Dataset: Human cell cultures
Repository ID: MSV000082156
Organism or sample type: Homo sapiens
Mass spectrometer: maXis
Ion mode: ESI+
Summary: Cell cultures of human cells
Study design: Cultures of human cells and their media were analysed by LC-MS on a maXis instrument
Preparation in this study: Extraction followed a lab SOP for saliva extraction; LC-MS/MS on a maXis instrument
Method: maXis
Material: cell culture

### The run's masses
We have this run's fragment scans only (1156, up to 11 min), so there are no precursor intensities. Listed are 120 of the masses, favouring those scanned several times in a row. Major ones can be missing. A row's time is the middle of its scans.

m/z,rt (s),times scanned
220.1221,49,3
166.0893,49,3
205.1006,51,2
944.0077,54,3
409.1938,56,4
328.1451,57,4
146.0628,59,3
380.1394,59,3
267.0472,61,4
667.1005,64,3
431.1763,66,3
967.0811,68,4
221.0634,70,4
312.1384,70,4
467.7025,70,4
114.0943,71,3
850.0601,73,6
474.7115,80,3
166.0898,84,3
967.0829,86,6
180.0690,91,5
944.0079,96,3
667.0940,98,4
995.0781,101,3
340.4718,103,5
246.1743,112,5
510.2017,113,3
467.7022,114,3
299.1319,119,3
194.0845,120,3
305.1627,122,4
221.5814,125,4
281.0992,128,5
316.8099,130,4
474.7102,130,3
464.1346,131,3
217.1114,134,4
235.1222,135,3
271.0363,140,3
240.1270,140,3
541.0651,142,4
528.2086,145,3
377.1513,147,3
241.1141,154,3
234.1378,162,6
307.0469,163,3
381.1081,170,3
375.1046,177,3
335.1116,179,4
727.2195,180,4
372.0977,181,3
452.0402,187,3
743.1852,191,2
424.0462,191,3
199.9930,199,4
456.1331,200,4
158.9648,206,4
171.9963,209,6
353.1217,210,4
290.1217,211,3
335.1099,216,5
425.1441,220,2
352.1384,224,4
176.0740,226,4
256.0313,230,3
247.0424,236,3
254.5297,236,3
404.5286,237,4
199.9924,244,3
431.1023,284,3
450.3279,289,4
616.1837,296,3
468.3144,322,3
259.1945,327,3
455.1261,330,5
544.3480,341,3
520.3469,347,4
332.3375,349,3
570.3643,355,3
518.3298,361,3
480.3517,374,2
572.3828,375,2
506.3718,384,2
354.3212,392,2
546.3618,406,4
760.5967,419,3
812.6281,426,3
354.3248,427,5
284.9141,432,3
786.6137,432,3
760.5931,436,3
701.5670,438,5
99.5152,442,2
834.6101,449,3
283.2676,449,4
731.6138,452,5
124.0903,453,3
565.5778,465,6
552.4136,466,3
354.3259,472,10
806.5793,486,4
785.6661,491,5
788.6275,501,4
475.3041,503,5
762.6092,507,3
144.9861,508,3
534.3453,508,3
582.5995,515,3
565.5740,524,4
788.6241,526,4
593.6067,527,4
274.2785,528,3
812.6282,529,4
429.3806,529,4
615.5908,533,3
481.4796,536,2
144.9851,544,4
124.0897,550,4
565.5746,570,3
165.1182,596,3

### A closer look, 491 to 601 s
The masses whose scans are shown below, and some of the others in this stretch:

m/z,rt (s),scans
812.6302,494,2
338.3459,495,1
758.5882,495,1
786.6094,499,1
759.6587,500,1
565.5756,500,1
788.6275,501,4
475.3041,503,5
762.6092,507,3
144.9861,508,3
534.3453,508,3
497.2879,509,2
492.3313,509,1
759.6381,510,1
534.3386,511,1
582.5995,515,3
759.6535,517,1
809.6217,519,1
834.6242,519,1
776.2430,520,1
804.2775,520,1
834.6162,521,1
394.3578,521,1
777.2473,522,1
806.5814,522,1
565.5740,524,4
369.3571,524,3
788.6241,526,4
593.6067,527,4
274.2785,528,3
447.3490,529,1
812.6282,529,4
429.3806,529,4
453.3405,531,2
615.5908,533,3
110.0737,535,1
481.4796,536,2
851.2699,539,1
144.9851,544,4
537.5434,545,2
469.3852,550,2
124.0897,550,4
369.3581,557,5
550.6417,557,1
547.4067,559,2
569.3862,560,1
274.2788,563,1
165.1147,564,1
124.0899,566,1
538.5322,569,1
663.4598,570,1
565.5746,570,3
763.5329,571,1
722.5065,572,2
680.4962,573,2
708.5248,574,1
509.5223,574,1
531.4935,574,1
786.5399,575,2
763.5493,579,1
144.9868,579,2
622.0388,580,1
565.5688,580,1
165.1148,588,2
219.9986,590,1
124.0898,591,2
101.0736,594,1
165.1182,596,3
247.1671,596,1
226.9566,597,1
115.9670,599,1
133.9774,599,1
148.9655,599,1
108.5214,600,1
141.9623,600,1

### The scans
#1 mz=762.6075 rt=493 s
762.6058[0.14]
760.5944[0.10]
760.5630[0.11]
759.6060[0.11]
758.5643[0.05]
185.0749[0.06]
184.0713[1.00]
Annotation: The ion is C42H85NO8P+.

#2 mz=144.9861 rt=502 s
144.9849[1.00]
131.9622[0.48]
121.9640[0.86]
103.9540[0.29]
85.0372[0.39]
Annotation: Likely inorganic or metal-containing ion. A better scan would help confirm this.

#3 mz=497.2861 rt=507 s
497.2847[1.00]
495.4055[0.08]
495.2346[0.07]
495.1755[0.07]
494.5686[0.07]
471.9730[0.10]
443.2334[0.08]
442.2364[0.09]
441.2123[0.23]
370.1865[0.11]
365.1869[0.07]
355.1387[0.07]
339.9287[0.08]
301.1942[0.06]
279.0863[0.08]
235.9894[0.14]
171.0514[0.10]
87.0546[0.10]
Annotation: Best ion formula, uncertain: C28H43NaO4P+. Another ion of the same compound would help confirm this.

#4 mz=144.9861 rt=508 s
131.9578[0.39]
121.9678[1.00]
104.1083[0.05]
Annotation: Likely inorganic or metal-containing ion. A better scan would help confirm this.

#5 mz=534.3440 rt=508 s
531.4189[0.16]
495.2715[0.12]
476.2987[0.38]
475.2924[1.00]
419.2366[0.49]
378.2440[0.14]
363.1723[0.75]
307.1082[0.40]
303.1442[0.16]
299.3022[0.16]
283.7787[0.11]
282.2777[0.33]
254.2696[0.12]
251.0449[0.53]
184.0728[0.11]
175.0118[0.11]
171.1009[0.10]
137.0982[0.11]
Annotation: Small ions: 137.0982 C9H13O+. Candidate ion formulas, none certain: C30H48NO7+ 0.13.

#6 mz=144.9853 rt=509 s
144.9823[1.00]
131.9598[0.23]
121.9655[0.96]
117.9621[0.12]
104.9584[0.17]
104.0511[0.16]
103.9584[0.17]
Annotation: Probably not a sample metabolite as such: chromium adduct ion, CrC2H7NO3+.

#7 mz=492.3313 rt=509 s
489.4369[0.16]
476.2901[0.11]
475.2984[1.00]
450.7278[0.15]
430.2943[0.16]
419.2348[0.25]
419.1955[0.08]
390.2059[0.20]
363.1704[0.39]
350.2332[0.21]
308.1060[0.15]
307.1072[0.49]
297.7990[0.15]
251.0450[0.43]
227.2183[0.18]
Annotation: [M+NH4]+ of C28H43O4P; best candidate, uncertain: bis(2,4-ditert-butylphenyl) hydrogen phosphate, CC(C)(C)c1ccc(OP(=O)(O)Oc2ccc(C(C)(C)C)cc2C(C)(C)C)c(C(C)(C)C)c1.
Assigned peaks: 476.2901 = C27H43NO4P+ loss of CH4; 475.2984 = C28H44O4P+ loss of NH3; 419.2348 = C24H36O4P+ loss of C4H11N; 363.1704 = C20H28O4P+; 308.1060 = C15H19NO4P+; 307.1072 = C16H20O4P+; 251.0450 = C12H12O4P+
Structure candidates for C28H43O4P [M+NH4]+, most likely first: bis(2,4-ditert-butylphenyl) hydrogen phosphate, CC(C)(C)c1ccc(OP(=O)(O)Oc2ccc(C(C)(C)C)cc2C(C)(C)C)c(C(C)(C)C)c1: 0.69; something else: 0.31

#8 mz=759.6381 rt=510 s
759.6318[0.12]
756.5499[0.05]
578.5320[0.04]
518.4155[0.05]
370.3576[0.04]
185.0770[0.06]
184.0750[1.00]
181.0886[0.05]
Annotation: Ion C43H88N2O6P+, likely [M+H]+ of C43H87N2O6P; structure open.

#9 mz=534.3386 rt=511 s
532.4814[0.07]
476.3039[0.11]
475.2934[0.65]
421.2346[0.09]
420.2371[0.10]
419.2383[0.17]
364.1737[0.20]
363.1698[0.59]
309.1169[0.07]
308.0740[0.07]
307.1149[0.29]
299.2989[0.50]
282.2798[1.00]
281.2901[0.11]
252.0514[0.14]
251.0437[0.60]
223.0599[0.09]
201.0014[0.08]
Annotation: Best ion formula, uncertain: C30H49NO5P+. A better scan would help confirm this.
Assigned peaks: 419.2383 = C24H36O4P+; 363.1698 = C20H28O4P+; 299.2989 = C19H39O2+; 282.2798 = C18H36NO+

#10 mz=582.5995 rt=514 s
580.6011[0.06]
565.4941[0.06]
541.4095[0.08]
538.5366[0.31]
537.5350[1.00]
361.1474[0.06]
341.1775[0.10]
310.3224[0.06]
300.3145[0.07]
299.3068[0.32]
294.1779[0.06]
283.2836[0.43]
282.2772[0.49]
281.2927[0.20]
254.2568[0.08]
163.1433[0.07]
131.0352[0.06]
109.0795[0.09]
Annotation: Tentatively N-[2-(hexadecanoylamino)ethyl]octadecanamide, CCCCCCCCCCCCCCCCCC(=O)NCCNC(=O)CCCCCCCCCCCCCCC or a related isomer (C36H72N2O2, [M+NH4]+). A better scan would help confirm this.
Assigned peaks: 537.5350 = C34H69N2O2+ loss of C2H7N; 310.3224 = C19H40N3+; 299.3068 = C18H39N2O+; 282.2772 = C18H36NO+; 163.1433 = C7H19N2O2+

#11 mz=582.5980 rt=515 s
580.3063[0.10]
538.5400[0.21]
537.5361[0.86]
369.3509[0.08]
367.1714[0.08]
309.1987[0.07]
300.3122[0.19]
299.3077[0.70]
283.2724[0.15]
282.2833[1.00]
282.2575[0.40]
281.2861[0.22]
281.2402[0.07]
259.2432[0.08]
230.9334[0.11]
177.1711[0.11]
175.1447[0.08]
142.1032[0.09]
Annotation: Tentatively N-[2-(hexadecanoylamino)ethyl]octadecanamide, CCCCCCCCCCCCCCCCCC(=O)NCCNC(=O)CCCCCCCCCCCCCCC or a related isomer (C36H72N2O2, [M+NH4]+). A better scan would help confirm this.
Assigned peaks: 537.5361 = C34H69N2O2+ loss of C2H7N; 369.3509 = C22H45N2O2+; 299.3077 = C18H39N2O+; 283.2724 = C17H35N2O+; 282.2833 = C18H36NO+; 282.2575 = C16H32N3O+; 281.2861 = C19H37O+; 259.2432 = C19H31+; 175.1447 = C8H19N2O2+

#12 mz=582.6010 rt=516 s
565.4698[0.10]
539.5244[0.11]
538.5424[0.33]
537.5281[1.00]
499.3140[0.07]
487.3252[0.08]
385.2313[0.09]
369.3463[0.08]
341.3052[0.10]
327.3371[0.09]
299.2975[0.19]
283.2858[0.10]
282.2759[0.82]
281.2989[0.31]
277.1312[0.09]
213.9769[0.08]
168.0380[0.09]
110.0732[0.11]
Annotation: Best ion formula, uncertain: C36H76N3O2+. A better scan would help confirm this.

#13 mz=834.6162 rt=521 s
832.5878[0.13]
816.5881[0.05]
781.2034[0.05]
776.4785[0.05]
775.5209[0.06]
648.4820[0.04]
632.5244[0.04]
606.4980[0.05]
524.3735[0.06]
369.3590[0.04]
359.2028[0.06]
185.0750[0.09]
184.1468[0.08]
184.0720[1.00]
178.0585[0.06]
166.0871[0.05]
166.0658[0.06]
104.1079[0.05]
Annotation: Best ion formula, uncertain: C48H85NO8P+. A better scan would help confirm this.
Assigned peaks: 816.5881 = C48H83NO7P+ loss of H2O; 166.0871 = C9H12NO2+; 166.0658 = C12H8N+; 104.1079 = C5H14NO+

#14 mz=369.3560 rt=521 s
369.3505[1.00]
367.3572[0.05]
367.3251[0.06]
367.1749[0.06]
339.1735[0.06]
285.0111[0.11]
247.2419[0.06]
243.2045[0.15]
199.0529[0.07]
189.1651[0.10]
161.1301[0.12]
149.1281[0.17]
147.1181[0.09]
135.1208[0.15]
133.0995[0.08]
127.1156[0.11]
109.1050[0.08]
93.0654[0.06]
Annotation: Best ion formula, uncertain: C27H45+. A better scan would help confirm this.

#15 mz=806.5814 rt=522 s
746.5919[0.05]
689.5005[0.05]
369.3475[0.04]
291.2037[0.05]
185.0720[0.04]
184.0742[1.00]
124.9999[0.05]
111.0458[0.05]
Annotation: Best ion formula, uncertain: C46H81NO8P+. A better scan would help confirm this.
Assigned peaks: 184.0742 = C5H15NO4P+; 124.9999 = C2H6O4P+; 111.0458 = C6H7O2+

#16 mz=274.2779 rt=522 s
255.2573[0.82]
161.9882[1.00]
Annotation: Best ion formula, uncertain: C16H36NO2+. A better scan would help confirm this.

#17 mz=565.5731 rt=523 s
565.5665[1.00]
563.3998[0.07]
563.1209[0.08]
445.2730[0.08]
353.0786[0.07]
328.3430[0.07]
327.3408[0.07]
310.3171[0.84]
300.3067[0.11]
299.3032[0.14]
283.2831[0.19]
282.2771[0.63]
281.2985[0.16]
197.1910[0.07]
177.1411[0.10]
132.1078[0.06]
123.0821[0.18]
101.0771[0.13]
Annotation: The ion is C36H73N2O2+. A better scan would help confirm this.

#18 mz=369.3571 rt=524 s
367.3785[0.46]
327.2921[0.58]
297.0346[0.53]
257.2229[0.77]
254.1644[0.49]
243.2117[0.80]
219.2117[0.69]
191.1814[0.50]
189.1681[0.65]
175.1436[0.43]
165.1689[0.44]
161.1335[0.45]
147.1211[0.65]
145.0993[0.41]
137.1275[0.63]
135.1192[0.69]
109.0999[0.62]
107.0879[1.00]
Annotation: Best ion formula, uncertain: C27H45+. A better scan would help confirm this.

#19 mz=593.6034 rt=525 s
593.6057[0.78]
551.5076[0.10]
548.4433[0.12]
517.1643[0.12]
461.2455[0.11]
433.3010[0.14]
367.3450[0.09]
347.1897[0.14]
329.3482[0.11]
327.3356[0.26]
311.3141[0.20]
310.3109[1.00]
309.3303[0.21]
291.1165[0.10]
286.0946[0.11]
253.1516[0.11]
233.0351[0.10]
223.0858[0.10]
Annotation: Best ion formula, uncertain: C38H77N2O2+.
Assigned peaks: 593.6057 = C38H77N2O2+ (precursor); 327.3356 = C20H43N2O+; 310.3109 = C20H40NO+; 309.3303 = C20H41N2+
Structure candidates for C38H76N2O2 [M+H]+, most likely first: CCCCCCCCCCCCCCCCCC(=O)NCCNC(=O)CCCCCCCCCCCCCCCCC: 0.43; CC(C)CCCCCCCCCCCCCCC(=O)NCCNC(=O)CCCCCCCCCCCCCCC(C)C: 0.04; something else: 0.53

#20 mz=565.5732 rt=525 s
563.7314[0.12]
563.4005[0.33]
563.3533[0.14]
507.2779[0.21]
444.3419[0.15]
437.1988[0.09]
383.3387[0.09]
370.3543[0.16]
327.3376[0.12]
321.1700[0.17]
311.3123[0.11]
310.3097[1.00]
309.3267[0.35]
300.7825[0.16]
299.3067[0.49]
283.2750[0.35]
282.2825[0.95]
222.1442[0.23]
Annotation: Tentatively N-[2-(hexadecanoylamino)ethyl]octadecanamide, CCCCCCCCCCCCCCCCCC(=O)NCCNC(=O)CCCCCCCCCCCCCCC or a related isomer (C36H72N2O2, [M+H]+). A better scan would help confirm this.
Assigned peaks: 327.3376 = C20H43N2O+; 310.3097 = C20H40NO+; 309.3267 = C20H41N2+; 299.3067 = C18H39N2O+; 283.2750 = C17H35N2O+; 282.2825 = C18H36NO+

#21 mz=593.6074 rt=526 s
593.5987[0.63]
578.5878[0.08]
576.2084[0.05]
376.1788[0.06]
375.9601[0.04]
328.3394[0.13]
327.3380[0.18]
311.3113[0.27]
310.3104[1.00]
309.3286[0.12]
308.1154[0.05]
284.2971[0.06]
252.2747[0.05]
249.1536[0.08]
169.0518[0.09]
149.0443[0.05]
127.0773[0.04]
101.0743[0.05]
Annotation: Likely CCCCCCCCCCCCCCCCCC(=O)NCCNC(=O)CCCCCCCCCCCCCCCCC or a close isomer (C38H76N2O2, [M+H]+). Class: Fatty Acyls.
Assigned peaks: 593.5987 = C38H77N2O2+ (precursor); 327.3380 = C20H43N2O+; 310.3104 = C20H40NO+; 309.3286 = C20H41N2+; 284.2971 = C18H38NO+; 127.0773 = C7H11O2+

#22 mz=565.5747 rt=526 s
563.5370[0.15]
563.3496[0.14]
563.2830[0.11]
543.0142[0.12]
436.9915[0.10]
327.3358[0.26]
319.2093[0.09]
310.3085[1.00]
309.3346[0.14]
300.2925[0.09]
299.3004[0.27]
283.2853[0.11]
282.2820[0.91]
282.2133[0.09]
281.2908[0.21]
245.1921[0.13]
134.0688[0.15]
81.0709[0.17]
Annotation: Tentatively N-[2-(hexadecanoylamino)ethyl]octadecanamide, CCCCCCCCCCCCCCCCCC(=O)NCCNC(=O)CCCCCCCCCCCCCCC or a related isomer (C36H72N2O2, [M+H]+). A better scan would help confirm this.
Assigned peaks: 327.3358 = C20H43N2O+; 310.3085 = C20H40NO+; 300.2925 = C18H38NO2+; 282.2820 = C18H36NO+; 245.1921 = C17H25O+; 81.0709 = C6H9+

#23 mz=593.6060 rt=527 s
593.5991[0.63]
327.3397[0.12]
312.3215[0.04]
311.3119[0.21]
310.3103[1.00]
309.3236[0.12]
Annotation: Best ion formula, uncertain: C38H77N2O2+. A better scan would help confirm this.
Assigned peaks: 593.5991 = C38H77N2O2+ (precursor); 327.3397 = C20H43N2O+; 310.3103 = C20H40NO+
Structure candidates for C38H76N2O2 [M+H]+, most likely first: CCCCCCCCCCCCCCCCCC(=O)NCCNC(=O)CCCCCCCCCCCCCCCCC: 0.24; CC(C)CCCCCCCCCCCCCCC(=O)NCCNC(=O)CCCCCCCCCCCCCCC(C)C: 0.09; something else: 0.67

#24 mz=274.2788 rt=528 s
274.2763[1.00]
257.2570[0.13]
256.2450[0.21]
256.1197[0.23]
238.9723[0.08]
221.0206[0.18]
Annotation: Best ion formula, uncertain: C16H36NO2+. A better scan would help confirm this.

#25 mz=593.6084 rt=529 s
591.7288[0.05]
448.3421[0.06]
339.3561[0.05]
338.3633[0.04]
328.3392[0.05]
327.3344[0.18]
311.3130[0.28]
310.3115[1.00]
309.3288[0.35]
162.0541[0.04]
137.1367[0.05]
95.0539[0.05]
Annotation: Best ion formula, uncertain: C38H77N2O2+. A better scan would help confirm this.
Assigned peaks: 310.3115 = C20H40NO+; 309.3288 = C20H41N2+
Structure candidates for C38H76N2O2 [M+H]+, most likely first: CCCCCCCCCCCCCCCCCC(=O)NCCNC(=O)CCCCCCCCCCCCCCCCC: 0.24; CC(C)CCCCCCCCCCCCCCC(=O)NCCNC(=O)CCCCCCCCCCCCCCC(C)C: 0.09; something else: 0.67

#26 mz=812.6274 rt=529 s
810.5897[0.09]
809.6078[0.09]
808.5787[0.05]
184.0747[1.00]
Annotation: Lipid PC 38:3 (C46H86NO8P, [M+H]+); chains and positions are not fixed. A better scan would help confirm this.

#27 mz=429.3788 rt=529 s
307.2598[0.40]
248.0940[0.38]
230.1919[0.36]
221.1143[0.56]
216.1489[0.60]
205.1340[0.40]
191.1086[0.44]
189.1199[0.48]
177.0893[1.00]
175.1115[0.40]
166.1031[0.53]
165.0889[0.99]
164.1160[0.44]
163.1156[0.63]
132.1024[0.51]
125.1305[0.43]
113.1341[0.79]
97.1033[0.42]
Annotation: Best ion formula, uncertain: C29H49O2+. A better scan would help confirm this.

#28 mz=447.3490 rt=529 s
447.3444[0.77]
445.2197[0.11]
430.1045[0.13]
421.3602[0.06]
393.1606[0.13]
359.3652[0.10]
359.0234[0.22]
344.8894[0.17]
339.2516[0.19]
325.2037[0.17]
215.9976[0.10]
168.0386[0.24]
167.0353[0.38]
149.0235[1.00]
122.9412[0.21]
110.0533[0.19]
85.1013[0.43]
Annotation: Tentatively CC(C)C(C)OC(=O)CC(C)C1CCC2C3C(O)CC4CC(=O)CCC4(C)C3CCC12C or a related isomer (C28H46O4, [M+H]+). Class: Benzene and substituted derivatives.
Assigned peaks: 447.3444 = C28H47O4+ (precursor); 359.3652 = C26H47+ loss of C2O4; 339.2516 = C20H35O4+; 167.0353 = C8H7O4+; 149.0235 = C8H5O3+; 85.1013 = C6H13+

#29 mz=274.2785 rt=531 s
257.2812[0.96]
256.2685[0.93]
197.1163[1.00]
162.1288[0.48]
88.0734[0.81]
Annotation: Best ion formula, uncertain: C16H36NO2+. A better scan would help confirm this.

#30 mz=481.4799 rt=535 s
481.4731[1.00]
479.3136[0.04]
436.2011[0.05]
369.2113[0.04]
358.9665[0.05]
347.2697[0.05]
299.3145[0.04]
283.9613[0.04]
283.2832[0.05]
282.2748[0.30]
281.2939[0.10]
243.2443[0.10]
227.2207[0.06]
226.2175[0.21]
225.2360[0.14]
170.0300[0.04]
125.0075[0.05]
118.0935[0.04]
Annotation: Best ion formula, uncertain: C30H61N2O2+. A better scan would help confirm this.

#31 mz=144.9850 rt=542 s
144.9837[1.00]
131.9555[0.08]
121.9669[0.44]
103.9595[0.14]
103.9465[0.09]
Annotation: Best ion formula, uncertain: C5H2N2NaS+.

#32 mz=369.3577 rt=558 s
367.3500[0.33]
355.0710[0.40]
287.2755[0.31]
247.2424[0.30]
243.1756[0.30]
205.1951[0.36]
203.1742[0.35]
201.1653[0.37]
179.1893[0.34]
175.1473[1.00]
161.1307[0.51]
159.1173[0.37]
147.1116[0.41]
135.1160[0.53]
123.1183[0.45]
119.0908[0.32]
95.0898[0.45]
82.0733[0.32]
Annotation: Best ion formula, uncertain: C27H45+. A better scan would help confirm this.

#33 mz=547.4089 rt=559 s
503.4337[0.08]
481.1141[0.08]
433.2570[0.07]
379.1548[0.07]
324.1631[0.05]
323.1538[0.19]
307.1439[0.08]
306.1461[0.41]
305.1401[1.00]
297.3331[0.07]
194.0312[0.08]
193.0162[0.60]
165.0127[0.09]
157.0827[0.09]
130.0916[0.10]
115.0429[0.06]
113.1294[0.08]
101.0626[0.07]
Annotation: Ion C33H55O6+, likely [M+H]+ of C33H54O6; structure open. A better scan would help confirm this.
Assigned peaks: 433.2570 = C25H37O6+; 323.1538 = C17H23O6+; 305.1401 = C17H21O5+; 193.0162 = C9H5O5+

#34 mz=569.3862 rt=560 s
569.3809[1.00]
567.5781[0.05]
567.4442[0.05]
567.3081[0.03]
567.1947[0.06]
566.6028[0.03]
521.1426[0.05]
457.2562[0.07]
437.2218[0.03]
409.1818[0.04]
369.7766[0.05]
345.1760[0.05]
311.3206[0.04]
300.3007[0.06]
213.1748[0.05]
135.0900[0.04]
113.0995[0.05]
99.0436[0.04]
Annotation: Appears at about the same time as scan 33, and together they fit one molecule, C33H54O6, as [M+H]+ there and [M+Na]+ here. That would make the ion C33H54NaO6+.

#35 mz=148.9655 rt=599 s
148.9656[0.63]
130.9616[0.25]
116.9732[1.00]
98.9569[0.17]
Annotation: Likely inorganic or metal-containing ion.

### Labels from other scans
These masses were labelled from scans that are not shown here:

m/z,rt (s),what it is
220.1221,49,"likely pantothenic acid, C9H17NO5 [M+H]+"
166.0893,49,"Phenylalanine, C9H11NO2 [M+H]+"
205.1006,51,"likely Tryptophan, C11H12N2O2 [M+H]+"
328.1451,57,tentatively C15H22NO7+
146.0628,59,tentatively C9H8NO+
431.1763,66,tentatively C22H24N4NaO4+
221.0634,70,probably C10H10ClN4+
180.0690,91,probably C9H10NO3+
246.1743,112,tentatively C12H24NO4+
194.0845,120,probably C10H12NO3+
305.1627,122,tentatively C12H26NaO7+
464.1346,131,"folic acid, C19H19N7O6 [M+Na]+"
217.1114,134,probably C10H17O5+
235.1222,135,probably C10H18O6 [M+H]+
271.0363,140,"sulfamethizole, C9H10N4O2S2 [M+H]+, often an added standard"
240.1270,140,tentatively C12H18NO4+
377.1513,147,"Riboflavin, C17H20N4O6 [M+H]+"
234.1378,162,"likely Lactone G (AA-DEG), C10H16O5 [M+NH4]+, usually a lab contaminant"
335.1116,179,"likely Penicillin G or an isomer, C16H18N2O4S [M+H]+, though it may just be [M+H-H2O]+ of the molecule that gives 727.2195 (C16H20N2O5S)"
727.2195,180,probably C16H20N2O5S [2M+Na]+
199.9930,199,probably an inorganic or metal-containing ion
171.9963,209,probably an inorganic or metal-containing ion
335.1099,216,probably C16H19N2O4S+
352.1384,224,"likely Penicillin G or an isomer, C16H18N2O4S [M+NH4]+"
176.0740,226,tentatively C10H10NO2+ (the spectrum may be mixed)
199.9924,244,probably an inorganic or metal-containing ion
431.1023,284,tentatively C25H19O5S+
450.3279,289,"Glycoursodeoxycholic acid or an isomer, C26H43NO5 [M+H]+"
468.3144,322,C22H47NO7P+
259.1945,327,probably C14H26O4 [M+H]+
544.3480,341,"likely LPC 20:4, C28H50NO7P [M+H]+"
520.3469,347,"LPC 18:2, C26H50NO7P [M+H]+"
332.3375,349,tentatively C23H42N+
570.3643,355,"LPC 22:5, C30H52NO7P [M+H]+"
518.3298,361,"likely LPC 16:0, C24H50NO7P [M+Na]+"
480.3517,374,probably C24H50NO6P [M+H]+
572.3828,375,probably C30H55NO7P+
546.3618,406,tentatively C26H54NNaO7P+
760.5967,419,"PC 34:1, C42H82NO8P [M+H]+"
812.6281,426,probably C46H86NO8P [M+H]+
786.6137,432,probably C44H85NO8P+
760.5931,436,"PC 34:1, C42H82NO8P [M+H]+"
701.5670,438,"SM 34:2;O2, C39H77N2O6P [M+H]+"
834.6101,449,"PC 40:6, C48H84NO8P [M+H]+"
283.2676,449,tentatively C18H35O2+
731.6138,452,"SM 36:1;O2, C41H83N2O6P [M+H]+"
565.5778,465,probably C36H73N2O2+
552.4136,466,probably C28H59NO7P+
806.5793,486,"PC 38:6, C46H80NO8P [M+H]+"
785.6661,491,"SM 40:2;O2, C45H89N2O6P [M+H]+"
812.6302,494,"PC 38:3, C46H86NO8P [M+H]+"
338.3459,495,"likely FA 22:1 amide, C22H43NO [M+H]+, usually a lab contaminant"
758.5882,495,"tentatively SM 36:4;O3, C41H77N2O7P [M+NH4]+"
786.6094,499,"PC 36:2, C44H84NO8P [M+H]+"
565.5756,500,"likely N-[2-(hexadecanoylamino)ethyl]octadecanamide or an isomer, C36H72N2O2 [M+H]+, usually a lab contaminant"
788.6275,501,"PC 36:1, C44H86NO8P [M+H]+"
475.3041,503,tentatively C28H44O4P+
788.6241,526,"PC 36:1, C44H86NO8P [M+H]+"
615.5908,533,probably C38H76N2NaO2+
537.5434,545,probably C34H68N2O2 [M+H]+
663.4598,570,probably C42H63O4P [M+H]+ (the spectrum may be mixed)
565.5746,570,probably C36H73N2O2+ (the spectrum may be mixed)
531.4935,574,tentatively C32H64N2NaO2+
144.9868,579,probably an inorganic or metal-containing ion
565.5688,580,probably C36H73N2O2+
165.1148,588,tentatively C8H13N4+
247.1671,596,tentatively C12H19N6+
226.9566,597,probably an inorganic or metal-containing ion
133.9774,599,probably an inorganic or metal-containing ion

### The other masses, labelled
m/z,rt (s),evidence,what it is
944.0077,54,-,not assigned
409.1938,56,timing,probably [2M+H]+ of the molecule that gives 205.1006 (likely Tryptophan)
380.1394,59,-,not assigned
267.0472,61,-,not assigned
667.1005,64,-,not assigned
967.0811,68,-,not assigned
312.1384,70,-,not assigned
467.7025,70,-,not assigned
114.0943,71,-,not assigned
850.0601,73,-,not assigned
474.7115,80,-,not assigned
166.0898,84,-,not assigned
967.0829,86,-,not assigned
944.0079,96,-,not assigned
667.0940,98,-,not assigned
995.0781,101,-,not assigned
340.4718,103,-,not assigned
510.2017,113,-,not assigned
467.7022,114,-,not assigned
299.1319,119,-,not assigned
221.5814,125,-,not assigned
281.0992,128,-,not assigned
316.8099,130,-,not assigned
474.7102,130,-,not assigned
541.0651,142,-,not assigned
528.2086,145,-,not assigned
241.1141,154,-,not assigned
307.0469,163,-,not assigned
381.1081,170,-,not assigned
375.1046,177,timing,probably [M+Na]+ of the molecule that gives 727.2195 (C16H20N2O5S)
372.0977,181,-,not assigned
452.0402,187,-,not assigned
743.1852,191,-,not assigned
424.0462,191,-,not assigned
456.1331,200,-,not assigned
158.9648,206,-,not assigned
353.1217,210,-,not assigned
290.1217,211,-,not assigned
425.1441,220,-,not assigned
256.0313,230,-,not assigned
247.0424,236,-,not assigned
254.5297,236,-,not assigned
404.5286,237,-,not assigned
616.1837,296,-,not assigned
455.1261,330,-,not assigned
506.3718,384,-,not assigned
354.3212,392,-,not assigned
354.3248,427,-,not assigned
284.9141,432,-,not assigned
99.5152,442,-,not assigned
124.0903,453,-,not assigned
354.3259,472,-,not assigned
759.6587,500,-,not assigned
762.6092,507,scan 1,probably C42H85NO8P+
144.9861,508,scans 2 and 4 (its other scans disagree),probably an inorganic or metal-containing ion
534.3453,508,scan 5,not assigned
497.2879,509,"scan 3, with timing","probably [M+Na]+ of the molecule that gives 492.3313 (C28H43O4P), usually a lab contaminant"
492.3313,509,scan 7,"tentatively bis(2,4-ditert-butylphenyl) hydrogen phosphate, C28H43O4P [M+NH4]+, usually a lab contaminant"
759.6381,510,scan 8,probably C43H87N2O6P [M+H]+
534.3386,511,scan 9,tentatively C30H49NO5P+
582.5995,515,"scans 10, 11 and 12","tentatively N-[2-(hexadecanoylamino)ethyl]octadecanamide or an isomer, C36H72N2O2 [M+NH4]+, usually a lab contaminant"
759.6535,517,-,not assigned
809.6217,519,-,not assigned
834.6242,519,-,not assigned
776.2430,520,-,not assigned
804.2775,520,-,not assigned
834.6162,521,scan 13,tentatively C48H85NO8P+
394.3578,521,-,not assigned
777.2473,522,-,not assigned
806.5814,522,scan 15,tentatively C46H81NO8P+
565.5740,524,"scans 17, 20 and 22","tentatively N-[2-(hexadecanoylamino)ethyl]octadecanamide or an isomer, C36H72N2O2 [M+H]+, usually a lab contaminant"
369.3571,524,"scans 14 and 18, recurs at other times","tentatively C27H45+ (perhaps background, or a peak's tail)"
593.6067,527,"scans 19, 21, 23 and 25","likely CCCCCCCCCCCCCCCCCC(=O)NCCNC(=O)CCCCCCCCCCCCCCCCC or an isomer, C38H76N2O2 [M+H]+, usually a lab contaminant"
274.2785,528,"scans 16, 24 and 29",tentatively C16H36NO2+
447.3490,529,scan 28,"tentatively CC(C)C(C)OC(=O)CC(C)C1CCC2C3C(O)CC4CC(=O)CCC4(C)C3CCC12C or an isomer, C28H46O4 [M+H]+"
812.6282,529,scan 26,"likely PC 38:3, C46H86NO8P [M+H]+"
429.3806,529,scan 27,tentatively C29H49O2+
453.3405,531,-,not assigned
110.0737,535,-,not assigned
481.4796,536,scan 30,tentatively C30H61N2O2+
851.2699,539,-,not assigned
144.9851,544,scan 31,tentatively C5H2N2NaS+
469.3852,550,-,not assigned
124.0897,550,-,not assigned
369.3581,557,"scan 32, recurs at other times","tentatively C27H45+ (perhaps background, or a peak's tail)"
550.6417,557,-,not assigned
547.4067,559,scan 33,probably C33H54O6 [M+H]+
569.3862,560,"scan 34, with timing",probably [M+Na]+ of the molecule that gives 547.4067 (C33H54O6)
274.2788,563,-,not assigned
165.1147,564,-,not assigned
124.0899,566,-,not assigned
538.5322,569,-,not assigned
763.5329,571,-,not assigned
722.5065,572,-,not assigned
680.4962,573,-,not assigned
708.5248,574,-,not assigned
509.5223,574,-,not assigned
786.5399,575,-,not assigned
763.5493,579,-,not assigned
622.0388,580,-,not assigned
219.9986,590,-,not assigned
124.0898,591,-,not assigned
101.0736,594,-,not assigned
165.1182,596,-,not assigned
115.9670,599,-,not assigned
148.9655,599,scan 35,probably an inorganic or metal-containing ion
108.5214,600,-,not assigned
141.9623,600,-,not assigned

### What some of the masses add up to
- At 51 s, 2 masses probably come from one molecule, likely Tryptophan (C11H12N2O2): 205.1006 [M+H]+ and 409.1938 [2M+H]+.
- At 180 s, 2 masses probably come from one molecule, C16H20N2O5S: 727.2195 [2M+Na]+ and 375.1046 [M+Na]+.
- At 509 s, 2 masses probably come from one molecule, tentatively bis(2,4-ditert-butylphenyl) hydrogen phosphate (C28H43O4P), usually a lab contaminant: 492.3313 [M+NH4]+ and 497.2879 [M+Na]+.
- At 559 s, 2 masses probably come from one molecule, C33H54O6: 547.4067 [M+H]+ and 569.3862 [M+Na]+.